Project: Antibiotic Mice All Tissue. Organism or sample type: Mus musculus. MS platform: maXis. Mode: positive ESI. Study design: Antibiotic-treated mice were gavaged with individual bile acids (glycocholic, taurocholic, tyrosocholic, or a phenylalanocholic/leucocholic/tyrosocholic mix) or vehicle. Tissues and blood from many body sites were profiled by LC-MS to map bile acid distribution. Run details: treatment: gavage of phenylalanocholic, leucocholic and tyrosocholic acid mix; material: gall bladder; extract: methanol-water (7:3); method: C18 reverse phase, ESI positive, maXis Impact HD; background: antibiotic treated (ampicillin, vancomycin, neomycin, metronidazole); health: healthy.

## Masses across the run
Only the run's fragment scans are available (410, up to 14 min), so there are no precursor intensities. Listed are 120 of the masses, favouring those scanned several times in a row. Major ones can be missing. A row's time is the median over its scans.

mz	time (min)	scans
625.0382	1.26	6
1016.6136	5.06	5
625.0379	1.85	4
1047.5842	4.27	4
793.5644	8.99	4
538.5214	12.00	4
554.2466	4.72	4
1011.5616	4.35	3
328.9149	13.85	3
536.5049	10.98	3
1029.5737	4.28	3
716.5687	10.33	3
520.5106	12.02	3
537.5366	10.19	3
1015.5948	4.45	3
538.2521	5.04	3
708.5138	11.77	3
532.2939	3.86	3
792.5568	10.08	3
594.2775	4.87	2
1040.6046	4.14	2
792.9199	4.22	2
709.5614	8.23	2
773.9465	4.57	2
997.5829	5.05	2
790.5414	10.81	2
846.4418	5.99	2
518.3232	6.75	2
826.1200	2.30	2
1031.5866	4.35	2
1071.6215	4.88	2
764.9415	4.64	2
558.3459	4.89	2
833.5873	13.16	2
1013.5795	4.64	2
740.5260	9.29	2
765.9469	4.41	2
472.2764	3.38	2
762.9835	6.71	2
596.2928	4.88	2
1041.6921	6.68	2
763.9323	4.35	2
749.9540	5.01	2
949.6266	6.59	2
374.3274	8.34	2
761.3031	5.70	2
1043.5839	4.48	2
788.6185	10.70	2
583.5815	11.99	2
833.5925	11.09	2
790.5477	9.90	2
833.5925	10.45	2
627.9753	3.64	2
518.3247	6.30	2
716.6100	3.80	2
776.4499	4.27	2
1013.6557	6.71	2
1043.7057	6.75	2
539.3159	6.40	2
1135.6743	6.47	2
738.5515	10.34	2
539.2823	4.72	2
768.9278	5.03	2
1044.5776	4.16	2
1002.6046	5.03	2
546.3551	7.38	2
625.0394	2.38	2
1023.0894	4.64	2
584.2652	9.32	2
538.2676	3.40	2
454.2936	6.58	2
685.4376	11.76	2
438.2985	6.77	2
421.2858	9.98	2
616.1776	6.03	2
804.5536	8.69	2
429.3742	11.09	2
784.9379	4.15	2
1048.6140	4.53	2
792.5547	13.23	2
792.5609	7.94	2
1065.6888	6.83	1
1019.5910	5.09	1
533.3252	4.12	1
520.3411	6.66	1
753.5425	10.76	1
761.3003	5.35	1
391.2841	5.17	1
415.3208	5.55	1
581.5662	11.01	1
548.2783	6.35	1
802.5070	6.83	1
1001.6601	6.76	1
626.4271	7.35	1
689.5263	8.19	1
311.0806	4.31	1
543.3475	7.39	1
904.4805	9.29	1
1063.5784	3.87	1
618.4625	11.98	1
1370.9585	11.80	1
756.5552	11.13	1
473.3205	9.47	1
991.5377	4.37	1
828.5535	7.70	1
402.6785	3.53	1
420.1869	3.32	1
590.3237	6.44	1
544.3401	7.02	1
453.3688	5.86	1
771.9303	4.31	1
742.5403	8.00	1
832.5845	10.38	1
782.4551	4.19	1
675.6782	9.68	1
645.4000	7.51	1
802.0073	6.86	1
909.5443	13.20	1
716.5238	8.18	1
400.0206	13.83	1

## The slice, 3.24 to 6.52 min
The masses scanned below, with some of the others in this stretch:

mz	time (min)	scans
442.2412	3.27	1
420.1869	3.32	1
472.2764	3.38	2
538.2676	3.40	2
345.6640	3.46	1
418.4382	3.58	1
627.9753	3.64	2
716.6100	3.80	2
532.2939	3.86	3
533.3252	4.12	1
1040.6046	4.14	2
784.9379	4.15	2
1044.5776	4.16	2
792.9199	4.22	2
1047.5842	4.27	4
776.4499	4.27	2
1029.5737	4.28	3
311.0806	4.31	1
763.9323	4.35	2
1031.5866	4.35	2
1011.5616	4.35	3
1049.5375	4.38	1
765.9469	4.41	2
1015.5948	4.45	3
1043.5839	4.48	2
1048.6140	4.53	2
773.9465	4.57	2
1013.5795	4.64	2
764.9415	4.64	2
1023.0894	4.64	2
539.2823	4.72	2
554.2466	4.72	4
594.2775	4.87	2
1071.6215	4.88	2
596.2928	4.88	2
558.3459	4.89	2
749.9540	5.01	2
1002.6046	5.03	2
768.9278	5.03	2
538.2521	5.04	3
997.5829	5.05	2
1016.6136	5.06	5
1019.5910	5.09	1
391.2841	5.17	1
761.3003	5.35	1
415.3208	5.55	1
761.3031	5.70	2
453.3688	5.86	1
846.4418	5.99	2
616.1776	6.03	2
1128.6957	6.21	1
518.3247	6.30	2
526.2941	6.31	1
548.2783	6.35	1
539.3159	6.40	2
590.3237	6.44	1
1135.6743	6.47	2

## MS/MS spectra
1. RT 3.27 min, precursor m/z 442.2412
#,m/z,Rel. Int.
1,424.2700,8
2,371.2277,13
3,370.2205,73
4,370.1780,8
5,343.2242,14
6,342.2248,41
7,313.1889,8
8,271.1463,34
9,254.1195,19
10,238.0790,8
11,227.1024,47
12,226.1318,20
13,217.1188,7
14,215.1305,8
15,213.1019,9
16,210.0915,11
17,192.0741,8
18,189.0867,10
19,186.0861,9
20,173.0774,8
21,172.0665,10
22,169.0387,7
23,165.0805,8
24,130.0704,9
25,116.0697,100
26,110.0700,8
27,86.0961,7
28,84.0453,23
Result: By mass alone: 116.0697 C5H10NO2+, 86.0961 C5H12N+, 84.0453 C4H6NO+. Commonly read as 84.0453 (glutamate or glutamine fragment), though other structures fit.

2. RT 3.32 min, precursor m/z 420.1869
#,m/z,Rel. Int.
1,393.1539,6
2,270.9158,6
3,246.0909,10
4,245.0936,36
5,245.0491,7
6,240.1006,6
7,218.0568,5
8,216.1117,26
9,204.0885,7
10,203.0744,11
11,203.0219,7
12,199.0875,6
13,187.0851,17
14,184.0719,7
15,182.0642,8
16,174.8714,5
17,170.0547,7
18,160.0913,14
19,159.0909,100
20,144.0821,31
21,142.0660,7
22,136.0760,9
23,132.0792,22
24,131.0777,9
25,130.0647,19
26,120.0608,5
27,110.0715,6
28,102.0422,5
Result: Best ion formula, uncertain: C19H26N5O6+. (p = 0.52).
Peaks:
- 110.0715 C5H8N3+
- 130.0647 C9H8N+
- 136.0760 C8H10NO+
- 142.0660 C10H8N+
- 159.0909 C10H11N2+
- 170.0547 C6H8N3O3+
- 199.0875 C12H11N2O+
- 204.0885 C9H10N5O+
- 216.1117 C12H14N3O+
- 218.0568 C10H8N3O3+
- 245.0936 C13H13N2O3+
- 246.0909 C17H12NO+
Chance of each structure for C19H25N5O6 [M+H]+:
- NC(=O)CCC(NC(=O)C(CO)NC(=O)C(N)Cc1c[nH]c2ccccc12)C(=O)O, p=5%
- CC(O)C(NC(=O)C(N)Cc1c[nH]c2ccccc12)C(=O)NC(CC(N)=O)C(=O)O, p=5%
- other, p=90%

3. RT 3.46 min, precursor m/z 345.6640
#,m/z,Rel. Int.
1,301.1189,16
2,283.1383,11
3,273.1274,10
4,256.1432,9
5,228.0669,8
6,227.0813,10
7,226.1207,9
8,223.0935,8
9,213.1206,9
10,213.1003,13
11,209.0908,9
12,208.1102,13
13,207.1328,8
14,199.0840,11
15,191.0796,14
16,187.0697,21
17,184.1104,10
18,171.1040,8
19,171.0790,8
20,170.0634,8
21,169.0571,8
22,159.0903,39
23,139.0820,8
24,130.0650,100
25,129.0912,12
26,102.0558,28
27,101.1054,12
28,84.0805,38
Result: By mass alone: 130.0650 C9H8N+, 102.0558 C4H8NO2+, 84.0805 C5H10N+. Commonly read as 130.0650 (indole methylene), 84.0805 (lysine or pipecolate immonium), though other structures fit.

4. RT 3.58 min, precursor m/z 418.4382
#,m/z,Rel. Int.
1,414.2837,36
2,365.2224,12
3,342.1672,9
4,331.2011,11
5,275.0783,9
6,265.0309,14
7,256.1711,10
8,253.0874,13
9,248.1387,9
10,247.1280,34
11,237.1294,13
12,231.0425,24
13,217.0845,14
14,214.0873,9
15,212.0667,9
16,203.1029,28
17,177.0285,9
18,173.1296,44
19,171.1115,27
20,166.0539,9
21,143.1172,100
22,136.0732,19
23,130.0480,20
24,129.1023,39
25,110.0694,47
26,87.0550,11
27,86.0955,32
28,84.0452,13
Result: By mass alone: 87.0550 C3H7N2O+, 86.0955 C5H12N+, 84.0452 C4H6NO+. Commonly read as 86.0955 (leucine or isoleucine immonium), though other structures fit.

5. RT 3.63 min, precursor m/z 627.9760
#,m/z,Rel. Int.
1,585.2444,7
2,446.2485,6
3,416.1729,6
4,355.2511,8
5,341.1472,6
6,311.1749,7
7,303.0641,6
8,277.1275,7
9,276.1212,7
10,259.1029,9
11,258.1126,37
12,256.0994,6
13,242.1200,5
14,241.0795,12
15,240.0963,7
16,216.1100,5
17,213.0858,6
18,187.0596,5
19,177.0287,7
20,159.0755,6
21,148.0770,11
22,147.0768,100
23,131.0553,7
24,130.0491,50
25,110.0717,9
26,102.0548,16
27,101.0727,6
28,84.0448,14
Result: By mass alone: 102.0548 C4H8NO2+, 84.0448 C4H6NO+.

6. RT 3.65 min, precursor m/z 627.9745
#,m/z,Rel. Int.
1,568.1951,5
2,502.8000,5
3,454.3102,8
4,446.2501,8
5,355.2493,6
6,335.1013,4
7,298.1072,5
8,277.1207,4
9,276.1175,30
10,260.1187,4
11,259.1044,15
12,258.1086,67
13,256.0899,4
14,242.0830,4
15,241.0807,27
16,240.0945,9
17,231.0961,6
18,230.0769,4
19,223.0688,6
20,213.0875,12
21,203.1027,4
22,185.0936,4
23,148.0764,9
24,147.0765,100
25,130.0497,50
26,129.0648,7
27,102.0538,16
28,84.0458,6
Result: By mass alone: 130.0497 C5H8NO3+, 102.0538 C4H8NO2+.

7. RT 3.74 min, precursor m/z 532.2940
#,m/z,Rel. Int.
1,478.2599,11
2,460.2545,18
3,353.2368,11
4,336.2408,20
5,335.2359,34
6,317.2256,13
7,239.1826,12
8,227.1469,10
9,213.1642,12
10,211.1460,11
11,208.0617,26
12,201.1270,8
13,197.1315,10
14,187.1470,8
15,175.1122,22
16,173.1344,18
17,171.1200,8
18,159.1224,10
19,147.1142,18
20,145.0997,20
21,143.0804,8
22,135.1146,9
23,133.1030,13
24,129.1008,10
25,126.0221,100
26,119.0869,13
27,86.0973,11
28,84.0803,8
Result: Likely formula C26H45NO8S ([M+H]+, ion C26H46NO8S+). (p = 0.96). Likely class: Steroids and steroid derivatives.
Peaks:
- 84.0803 C5H10N+
- 86.0973 C5H12N+
- 126.0221 C2H8NO3S+
- 171.1200 C10H19S+
- 175.1122 C12H15O+
- 187.1470 C14H19+
- 197.1315 C15H17+
- 201.1270 C14H17O+
- 208.0617 C10H10NO4+
- 213.1642 C16H21+
- 227.1469 C13H23OS+
- 239.1826 C15H27S+
- 317.2256 C24H29+
- 335.2359 C24H31O+
- 353.2368 C17H37O5S+
- 460.2545 C26H38NO4S+
- 478.2599 C26H40NO5S+ (3 H2O lost)
Chance of each structure for C26H45NO8S [M+H]+:
- CC(CCC(=O)NCCS(=O)(=O)O)C1CCC2(O)C3C(O)CC4CC(O)CC(O)C4(C)C3CCC12C, p=7%
- CC(CCC(=O)NCCS(=O)(=O)O)C1CCC2C3C(O)C(O)C4CC(O)C(O)CC4(C)C3CCC12C (in silico), p=7%
- CC(CCC(=O)NCCS(=O)(=O)O)C1CCC2C3C(O)C(O)C4CC(O)CCC4(CO)C3CCC12C (in silico), p=4%
- CC(CCC(=O)NCCS(=O)(=O)O)C1CCC2C3C(O)CC4C(O)C(O)CCC4(C)C3CC(O)C12C, p=3%
- other, p=79%

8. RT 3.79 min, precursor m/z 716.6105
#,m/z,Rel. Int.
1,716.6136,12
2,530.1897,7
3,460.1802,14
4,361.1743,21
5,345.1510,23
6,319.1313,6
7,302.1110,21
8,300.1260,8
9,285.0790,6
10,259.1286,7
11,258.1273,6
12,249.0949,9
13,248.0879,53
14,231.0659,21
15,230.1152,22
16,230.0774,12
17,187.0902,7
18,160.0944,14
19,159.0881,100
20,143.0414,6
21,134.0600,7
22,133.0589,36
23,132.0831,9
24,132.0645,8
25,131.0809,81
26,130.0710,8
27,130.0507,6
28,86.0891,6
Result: By mass alone: 132.0645 C5H10NO3+, 131.0809 C5H11N2O2+, 130.0507 C5H8NO3+.

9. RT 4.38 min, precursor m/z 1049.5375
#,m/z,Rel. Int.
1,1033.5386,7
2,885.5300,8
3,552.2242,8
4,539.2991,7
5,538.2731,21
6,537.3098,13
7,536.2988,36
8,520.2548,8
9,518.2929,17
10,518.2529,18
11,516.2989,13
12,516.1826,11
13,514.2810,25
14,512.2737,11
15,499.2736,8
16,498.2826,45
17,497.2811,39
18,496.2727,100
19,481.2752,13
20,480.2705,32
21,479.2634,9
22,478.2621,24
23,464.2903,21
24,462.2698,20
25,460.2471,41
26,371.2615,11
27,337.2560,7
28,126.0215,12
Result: Best ion formula, uncertain: C52H86N2NaO14S2+. This ion alone may not settle the call. (p = 0.69).
Peaks:
- 126.0215 C2H8NO3S+

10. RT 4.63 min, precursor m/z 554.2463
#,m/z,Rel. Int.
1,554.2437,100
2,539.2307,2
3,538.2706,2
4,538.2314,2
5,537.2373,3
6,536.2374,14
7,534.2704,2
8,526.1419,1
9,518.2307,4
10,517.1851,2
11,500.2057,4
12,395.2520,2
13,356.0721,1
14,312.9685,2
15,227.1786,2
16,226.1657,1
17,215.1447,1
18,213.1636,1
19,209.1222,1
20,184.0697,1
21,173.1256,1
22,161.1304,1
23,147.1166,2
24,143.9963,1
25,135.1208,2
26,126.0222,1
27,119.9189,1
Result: Neutral losses: H2O to 536.2374. By mass alone: 147.1166 C11H15+.

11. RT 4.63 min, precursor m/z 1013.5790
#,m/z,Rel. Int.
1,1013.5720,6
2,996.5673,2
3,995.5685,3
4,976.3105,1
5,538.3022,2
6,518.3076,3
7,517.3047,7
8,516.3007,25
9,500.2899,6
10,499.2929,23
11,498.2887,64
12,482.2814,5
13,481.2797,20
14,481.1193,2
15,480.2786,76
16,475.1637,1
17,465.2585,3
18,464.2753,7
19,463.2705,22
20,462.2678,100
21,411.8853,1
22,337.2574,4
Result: Best ion formula, uncertain: C52H89N2O13S2+. This ion alone may not settle the call. (p = 0.77).
Peaks:
- 500.2899 C22H46NO9S+
- 1013.5720 precursor

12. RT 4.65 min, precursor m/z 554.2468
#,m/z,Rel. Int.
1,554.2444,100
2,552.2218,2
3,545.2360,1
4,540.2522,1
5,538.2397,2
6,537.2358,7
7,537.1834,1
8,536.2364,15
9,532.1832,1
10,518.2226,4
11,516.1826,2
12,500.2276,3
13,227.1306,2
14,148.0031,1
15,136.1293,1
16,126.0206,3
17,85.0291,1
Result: Neutral losses: H2O to 536.2364, 2 H2O to 518.2226. By mass alone: 85.0291 C4H5O2+.

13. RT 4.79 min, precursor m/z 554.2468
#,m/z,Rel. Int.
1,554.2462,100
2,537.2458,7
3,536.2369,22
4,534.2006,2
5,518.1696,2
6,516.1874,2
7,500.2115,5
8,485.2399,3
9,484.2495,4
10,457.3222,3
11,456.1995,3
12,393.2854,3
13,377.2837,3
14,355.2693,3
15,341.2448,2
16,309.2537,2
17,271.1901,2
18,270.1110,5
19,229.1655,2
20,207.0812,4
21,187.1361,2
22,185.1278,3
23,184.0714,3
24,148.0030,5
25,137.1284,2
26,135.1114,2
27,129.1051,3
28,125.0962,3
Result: Neutral losses: H2O to 536.2369, 3 H2O to 500.2115.

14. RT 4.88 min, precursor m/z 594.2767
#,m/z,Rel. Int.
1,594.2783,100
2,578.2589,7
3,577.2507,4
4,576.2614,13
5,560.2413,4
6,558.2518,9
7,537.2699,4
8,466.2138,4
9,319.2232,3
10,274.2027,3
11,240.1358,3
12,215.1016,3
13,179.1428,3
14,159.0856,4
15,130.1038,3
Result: Neutral losses: NH3 to 577.2507, 2 H2O to 558.2518.

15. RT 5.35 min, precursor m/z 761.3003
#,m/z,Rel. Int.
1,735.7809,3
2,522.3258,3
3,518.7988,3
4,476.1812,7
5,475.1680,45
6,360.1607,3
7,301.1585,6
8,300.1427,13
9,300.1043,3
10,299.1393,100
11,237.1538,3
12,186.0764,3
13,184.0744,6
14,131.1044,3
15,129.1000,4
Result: Tentatively Bilirubin glucuronide, C=CC1=C(C)C(=Cc2[nH]c(Cc3[nH]c(C=C4NC(=O)C(C)=C4C=C)c(C)c3CCC(=O)O)c(CCC(=O)OC3OC(C(=O)O)C(O)C(O)C3O)c2C)NC1=O or a related isomer (C39H44N4O12, [M+H]+). (p = 0.52). Likely class: Tetrapyrroles and derivatives.
Peaks:
- 299.1393 C17H19N2O3+
- 476.1812 C26H26N3O6+
Chance of each structure for C39H44N4O12 [M+H]+:
- Bilirubin glucuronide, C=CC1=C(C)C(=Cc2[nH]c(Cc3[nH]c(C=C4NC(=O)C(C)=C4C=C)c(C)c3CCC(=O)O)c(CCC(=O)OC3OC(C(=O)O)C(O)C(O)C3O)c2C)NC1=O, p=23%
- mono(glucosyluronic acid)bilirubin, C=CC1=C(C)C(=Cc2[nH]c(Cc3[nH]c(C=C4NC(=O)C(C)=C4C=C)c(C)c3CCC(=O)OC3OC(C(=O)O)C(O)C(O)C3O)c(CCC(=O)O)c2C)NC1=O, p=21%
- C=CC1=C(C)C(=Cc2[nH]c(Cc3[nH]c(C=C4NC(=O)C(C)=C4C=C)c(C)c3CCC(=O)O)c(CCC(=O)OC3C(O)C(O)OC(C(=O)O)C3O)c2C)NC1=O, p=3%
- C=CC1=C(C)C(=Cc2[nH]c(Cc3[nH]c(C=C4NC(=O)C(C)=C4C=C)c(C)c3CCC(=O)O)c(CCC(=O)OC3C(O)OC(C(=O)O)C(O)C3O)c2C)NC1=O, p=3%
- other, p=50%

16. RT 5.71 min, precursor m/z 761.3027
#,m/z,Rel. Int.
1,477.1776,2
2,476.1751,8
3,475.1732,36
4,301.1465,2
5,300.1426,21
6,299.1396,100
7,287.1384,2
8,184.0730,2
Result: Tentatively Bilirubin glucuronide, C=CC1=C(C)C(=Cc2[nH]c(Cc3[nH]c(C=C4NC(=O)C(C)=C4C=C)c(C)c3CCC(=O)O)c(CCC(=O)OC3OC(C(=O)O)C(O)C(O)C3O)c2C)NC1=O or a related isomer (C39H44N4O12, [M+H]+). (p = 0.53). Likely class: Tetrapyrroles and derivatives.
Peaks:
- 299.1396 C17H19N2O3+
Chance of each structure for C39H44N4O12 [M+H]+:
- Bilirubin glucuronide, C=CC1=C(C)C(=Cc2[nH]c(Cc3[nH]c(C=C4NC(=O)C(C)=C4C=C)c(C)c3CCC(=O)O)c(CCC(=O)OC3OC(C(=O)O)C(O)C(O)C3O)c2C)NC1=O, p=23%
- mono(glucosyluronic acid)bilirubin, C=CC1=C(C)C(=Cc2[nH]c(Cc3[nH]c(C=C4NC(=O)C(C)=C4C=C)c(C)c3CCC(=O)OC3OC(C(=O)O)C(O)C(O)C3O)c(CCC(=O)O)c2C)NC1=O, p=21%
- C=CC1=C(C)C(=Cc2[nH]c(Cc3[nH]c(C=C4NC(=O)C(C)=C4C=C)c(C)c3CCC(=O)O)c(CCC(=O)OC3C(O)C(O)OC(C(=O)O)C3O)c2C)NC1=O, p=3%
- C=CC1=C(C)C(=Cc2[nH]c(Cc3[nH]c(C=C4NC(=O)C(C)=C4C=C)c(C)c3CCC(=O)O)c(CCC(=O)OC3C(O)OC(C(=O)O)C(O)C3O)c2C)NC1=O, p=3%
- other, p=50%

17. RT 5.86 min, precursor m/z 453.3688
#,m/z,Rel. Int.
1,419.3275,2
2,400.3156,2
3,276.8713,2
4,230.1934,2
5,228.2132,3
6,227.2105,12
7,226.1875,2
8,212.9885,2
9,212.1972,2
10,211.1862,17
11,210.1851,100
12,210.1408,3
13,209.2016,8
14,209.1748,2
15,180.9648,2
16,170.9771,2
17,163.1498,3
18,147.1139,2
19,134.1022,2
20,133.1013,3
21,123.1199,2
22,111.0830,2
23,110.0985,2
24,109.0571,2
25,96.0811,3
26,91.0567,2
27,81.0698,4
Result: Formula candidates: C26H49N2O4+ 0.43.

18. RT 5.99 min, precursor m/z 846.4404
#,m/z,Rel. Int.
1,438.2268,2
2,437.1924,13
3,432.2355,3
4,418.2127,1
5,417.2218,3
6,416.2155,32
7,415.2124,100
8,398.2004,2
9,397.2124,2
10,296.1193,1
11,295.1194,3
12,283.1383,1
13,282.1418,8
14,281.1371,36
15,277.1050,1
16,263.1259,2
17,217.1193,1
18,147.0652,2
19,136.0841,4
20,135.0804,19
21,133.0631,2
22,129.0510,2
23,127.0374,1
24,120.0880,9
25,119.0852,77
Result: Best ion formula, uncertain: C48H64NO12+. This ion alone may not settle the call. (p = 0.64).
Peaks:
- 119.0852 C9H11+
- 135.0804 C9H11O+
- 281.1371 C15H21O5+
- 415.2124 C24H31O6+

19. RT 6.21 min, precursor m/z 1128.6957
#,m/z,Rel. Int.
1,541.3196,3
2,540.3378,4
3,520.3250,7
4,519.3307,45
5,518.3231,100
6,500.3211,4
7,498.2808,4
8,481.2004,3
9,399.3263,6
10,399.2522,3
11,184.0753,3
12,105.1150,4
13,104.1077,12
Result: Best ion formula, uncertain: C58H104N3O14P2+. This ion alone may not settle the call. (p = 0.71).
Peaks:
- 104.1077 C5H14NO+

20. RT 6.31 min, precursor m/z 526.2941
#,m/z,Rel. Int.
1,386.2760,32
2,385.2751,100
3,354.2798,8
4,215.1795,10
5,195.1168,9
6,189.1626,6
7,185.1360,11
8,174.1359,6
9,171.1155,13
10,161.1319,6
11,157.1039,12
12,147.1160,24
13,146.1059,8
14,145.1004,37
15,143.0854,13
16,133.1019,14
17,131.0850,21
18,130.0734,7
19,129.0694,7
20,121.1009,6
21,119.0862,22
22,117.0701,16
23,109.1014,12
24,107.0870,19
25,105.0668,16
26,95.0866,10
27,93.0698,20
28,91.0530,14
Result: Level 3: LPE 22:6 | C27H44NO7P | [M+H]+.
Peaks:
- 91.0530 C7H7+
- 93.0698 C7H9+
- 95.0866 C7H11+
- 109.1014 C8H13+
- 117.0701 C9H9+
- 119.0862 C9H11+
- 121.1009 C9H13+
- 129.0694 C10H9+
- 131.0850 C10H11+
- 133.1019 C10H13+
- 143.0854 C11H11+
- 145.1004 C11H13+
- 147.1160 C11H15+
- 161.1319 C12H17+
- 171.1155 C13H15+
- 189.1626 C14H21+
- 195.1168 C15H15+
- 215.1795 C16H23+
- 354.2798 C24H36NO+
- 385.2751 C25H37O3+

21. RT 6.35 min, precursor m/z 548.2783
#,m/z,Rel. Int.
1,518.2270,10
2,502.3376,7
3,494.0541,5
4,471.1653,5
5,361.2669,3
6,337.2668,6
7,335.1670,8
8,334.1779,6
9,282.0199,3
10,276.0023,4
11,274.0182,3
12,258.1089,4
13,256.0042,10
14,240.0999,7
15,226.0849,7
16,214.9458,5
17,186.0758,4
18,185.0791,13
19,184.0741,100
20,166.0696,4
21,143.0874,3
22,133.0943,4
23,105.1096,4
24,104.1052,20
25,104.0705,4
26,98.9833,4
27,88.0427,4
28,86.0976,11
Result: Comes out with scan 20, and together they fit one molecule, C27H44NO7P, as [M+H]+ there and [M+Na]+ here. So this ion is probably C27H44NNaO7P+.
Peaks:
- 86.0976 C5H12N+
- 104.0705 C4H10NO2+
- 276.0023 C10H8NNaO5P+
- 518.2270 C25H38NNaO7P+ (C2H6 lost)

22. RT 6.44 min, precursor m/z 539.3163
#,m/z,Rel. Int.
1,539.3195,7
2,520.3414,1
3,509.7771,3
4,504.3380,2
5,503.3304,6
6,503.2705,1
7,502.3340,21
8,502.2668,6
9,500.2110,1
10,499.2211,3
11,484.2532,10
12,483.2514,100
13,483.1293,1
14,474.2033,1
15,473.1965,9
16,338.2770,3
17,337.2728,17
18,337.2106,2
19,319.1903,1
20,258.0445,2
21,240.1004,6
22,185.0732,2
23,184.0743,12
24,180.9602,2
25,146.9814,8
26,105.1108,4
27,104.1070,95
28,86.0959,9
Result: Formula candidates: C28H47N2O6S+ 0.18. Neutral losses: C4H8 to 483.2514. By mass alone: 104.1070 C5H14NO+, 86.0959 C5H12N+. Commonly read as 104.1070 (choline), though other structures fit.

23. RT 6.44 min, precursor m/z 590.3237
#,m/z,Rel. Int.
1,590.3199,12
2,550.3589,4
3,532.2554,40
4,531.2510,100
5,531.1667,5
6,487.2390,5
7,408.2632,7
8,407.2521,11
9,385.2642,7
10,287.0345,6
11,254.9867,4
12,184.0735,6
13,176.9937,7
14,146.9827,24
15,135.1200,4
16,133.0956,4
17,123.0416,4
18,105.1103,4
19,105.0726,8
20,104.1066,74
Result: Tentatively the lipid LPC 22:6 (C30H50NO7P, [M+Na]+). (p = 0.61).
Peaks:
- 104.1066 C5H14NO+
- 146.9827 C2H5NaO4P+
- 531.2510 C27H41NaO7P+ (C3H9N lost)
- 590.3199 precursor

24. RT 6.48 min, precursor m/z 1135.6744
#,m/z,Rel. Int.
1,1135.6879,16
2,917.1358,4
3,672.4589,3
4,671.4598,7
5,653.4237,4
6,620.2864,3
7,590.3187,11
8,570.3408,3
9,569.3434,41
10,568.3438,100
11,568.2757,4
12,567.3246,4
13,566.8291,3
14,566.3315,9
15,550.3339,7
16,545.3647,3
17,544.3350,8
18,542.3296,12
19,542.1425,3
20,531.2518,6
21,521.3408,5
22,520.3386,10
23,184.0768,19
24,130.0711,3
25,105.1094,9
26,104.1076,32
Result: Elutes with scan 23, and together they fit one molecule, C30H50NO7P, as [M+Na]+ there and [2M+H]+ here. So this ion is probably C60H101N2O14P2+.

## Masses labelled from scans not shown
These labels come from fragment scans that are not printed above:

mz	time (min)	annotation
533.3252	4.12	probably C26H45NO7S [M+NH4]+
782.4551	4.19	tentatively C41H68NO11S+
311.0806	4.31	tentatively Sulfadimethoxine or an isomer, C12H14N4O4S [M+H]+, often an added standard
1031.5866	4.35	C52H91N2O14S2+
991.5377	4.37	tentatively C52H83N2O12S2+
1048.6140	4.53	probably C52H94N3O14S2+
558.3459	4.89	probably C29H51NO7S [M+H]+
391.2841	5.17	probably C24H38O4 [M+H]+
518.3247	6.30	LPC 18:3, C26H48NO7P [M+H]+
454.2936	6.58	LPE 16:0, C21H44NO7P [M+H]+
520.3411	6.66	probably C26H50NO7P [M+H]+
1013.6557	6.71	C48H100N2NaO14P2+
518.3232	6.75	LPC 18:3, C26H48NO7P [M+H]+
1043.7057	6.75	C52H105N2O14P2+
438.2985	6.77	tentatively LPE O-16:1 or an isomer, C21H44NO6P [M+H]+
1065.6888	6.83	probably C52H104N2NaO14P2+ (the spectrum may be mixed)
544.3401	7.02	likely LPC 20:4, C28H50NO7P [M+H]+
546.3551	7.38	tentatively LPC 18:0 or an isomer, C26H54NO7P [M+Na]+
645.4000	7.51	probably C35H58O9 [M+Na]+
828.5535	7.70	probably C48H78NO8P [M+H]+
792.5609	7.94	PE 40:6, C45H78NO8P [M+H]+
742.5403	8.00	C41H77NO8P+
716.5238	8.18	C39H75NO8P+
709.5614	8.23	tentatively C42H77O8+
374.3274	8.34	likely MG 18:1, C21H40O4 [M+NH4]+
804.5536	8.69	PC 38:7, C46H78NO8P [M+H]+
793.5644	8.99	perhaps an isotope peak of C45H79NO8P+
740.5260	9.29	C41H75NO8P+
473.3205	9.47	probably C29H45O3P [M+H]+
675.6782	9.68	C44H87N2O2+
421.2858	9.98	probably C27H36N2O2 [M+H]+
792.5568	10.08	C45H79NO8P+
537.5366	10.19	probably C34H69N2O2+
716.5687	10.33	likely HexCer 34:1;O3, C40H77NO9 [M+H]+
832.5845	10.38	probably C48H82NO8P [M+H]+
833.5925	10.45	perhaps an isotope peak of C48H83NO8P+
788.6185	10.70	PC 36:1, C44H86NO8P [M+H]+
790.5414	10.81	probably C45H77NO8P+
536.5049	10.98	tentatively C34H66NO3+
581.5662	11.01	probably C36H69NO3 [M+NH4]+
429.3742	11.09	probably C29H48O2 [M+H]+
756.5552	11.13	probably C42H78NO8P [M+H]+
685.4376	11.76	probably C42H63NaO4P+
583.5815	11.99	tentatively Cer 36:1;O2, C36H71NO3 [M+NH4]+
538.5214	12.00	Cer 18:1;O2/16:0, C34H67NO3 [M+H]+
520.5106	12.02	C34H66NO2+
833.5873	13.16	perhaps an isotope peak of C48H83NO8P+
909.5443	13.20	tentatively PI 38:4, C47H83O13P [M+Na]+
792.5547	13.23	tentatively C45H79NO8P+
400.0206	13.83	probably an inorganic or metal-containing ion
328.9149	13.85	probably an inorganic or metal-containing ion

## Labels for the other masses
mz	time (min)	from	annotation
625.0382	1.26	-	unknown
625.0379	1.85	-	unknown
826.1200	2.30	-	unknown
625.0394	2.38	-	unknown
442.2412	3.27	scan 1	unknown
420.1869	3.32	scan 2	tentatively C19H26N5O6+
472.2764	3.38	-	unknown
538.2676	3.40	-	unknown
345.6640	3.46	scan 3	unknown
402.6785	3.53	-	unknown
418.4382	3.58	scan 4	unknown
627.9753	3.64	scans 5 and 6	unknown
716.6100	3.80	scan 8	unknown
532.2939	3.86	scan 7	probably C26H45NO8S [M+H]+
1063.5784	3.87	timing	probably [2M+H]+ of the molecule that gives 532.2939 (C26H45NO8S)
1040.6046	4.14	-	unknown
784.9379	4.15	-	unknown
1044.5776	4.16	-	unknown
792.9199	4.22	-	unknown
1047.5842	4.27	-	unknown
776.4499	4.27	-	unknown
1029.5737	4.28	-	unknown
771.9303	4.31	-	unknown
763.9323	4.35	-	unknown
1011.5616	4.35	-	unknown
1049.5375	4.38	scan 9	tentatively C52H86N2NaO14S2+
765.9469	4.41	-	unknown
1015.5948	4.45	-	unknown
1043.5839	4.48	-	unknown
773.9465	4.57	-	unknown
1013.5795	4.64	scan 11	tentatively C52H89N2O13S2+
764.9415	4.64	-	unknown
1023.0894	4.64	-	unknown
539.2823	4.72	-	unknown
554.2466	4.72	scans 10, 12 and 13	unknown
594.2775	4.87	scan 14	unknown
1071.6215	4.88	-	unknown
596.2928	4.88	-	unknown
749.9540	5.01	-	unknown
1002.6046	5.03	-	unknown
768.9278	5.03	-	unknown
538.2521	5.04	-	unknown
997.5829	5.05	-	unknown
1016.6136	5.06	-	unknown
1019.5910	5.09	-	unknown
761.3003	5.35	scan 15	tentatively Bilirubin glucuronide or an isomer, C39H44N4O12 [M+H]+
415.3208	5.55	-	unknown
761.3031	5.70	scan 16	tentatively Bilirubin glucuronide or an isomer, C39H44N4O12 [M+H]+
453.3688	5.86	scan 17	unknown
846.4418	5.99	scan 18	tentatively C48H64NO12+
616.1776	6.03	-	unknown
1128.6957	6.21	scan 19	tentatively C58H104N3O14P2+
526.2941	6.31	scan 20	LPE 22:6, C27H44NO7P [M+H]+
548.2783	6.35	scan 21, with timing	probably [M+Na]+ of the molecule that gives 526.2941 (LPE 22:6)
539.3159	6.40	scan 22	unknown
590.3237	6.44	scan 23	tentatively LPC 22:6, C30H50NO7P [M+Na]+
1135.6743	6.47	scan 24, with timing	probably [2M+H]+ of the molecule that gives 590.3237 (tentatively LPC 22:6)
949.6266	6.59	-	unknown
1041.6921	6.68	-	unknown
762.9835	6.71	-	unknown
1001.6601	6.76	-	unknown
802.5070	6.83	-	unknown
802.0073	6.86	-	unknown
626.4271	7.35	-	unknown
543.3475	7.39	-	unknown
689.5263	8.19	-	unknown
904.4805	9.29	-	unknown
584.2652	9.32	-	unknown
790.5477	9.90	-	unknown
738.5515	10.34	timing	probably [M+Na]+ of the molecule that gives 716.5687 (likely HexCer 34:1;O3)
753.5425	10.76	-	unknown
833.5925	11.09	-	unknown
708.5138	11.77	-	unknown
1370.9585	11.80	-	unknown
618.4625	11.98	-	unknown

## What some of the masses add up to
- At 3.86 min, 2 masses probably come from one molecule, C26H45NO8S: 532.2939 [M+H]+ and 1063.5784 [2M+H]+.
- At 6.31 min, 2 masses probably come from one molecule, LPE 22:6 (C27H44NO7P): 526.2941 [M+H]+ and 548.2783 [M+Na]+.
- At 6.44 min, 2 masses probably come from one molecule, tentatively LPC 22:6 (C30H50NO7P): 590.3237 [M+Na]+ and 1135.6743 [2M+H]+.
- At 10.33 min, 2 masses probably come from one molecule, likely HexCer 34:1;O3 (C40H77NO9): 716.5687 [M+H]+ and 738.5515 [M+Na]+.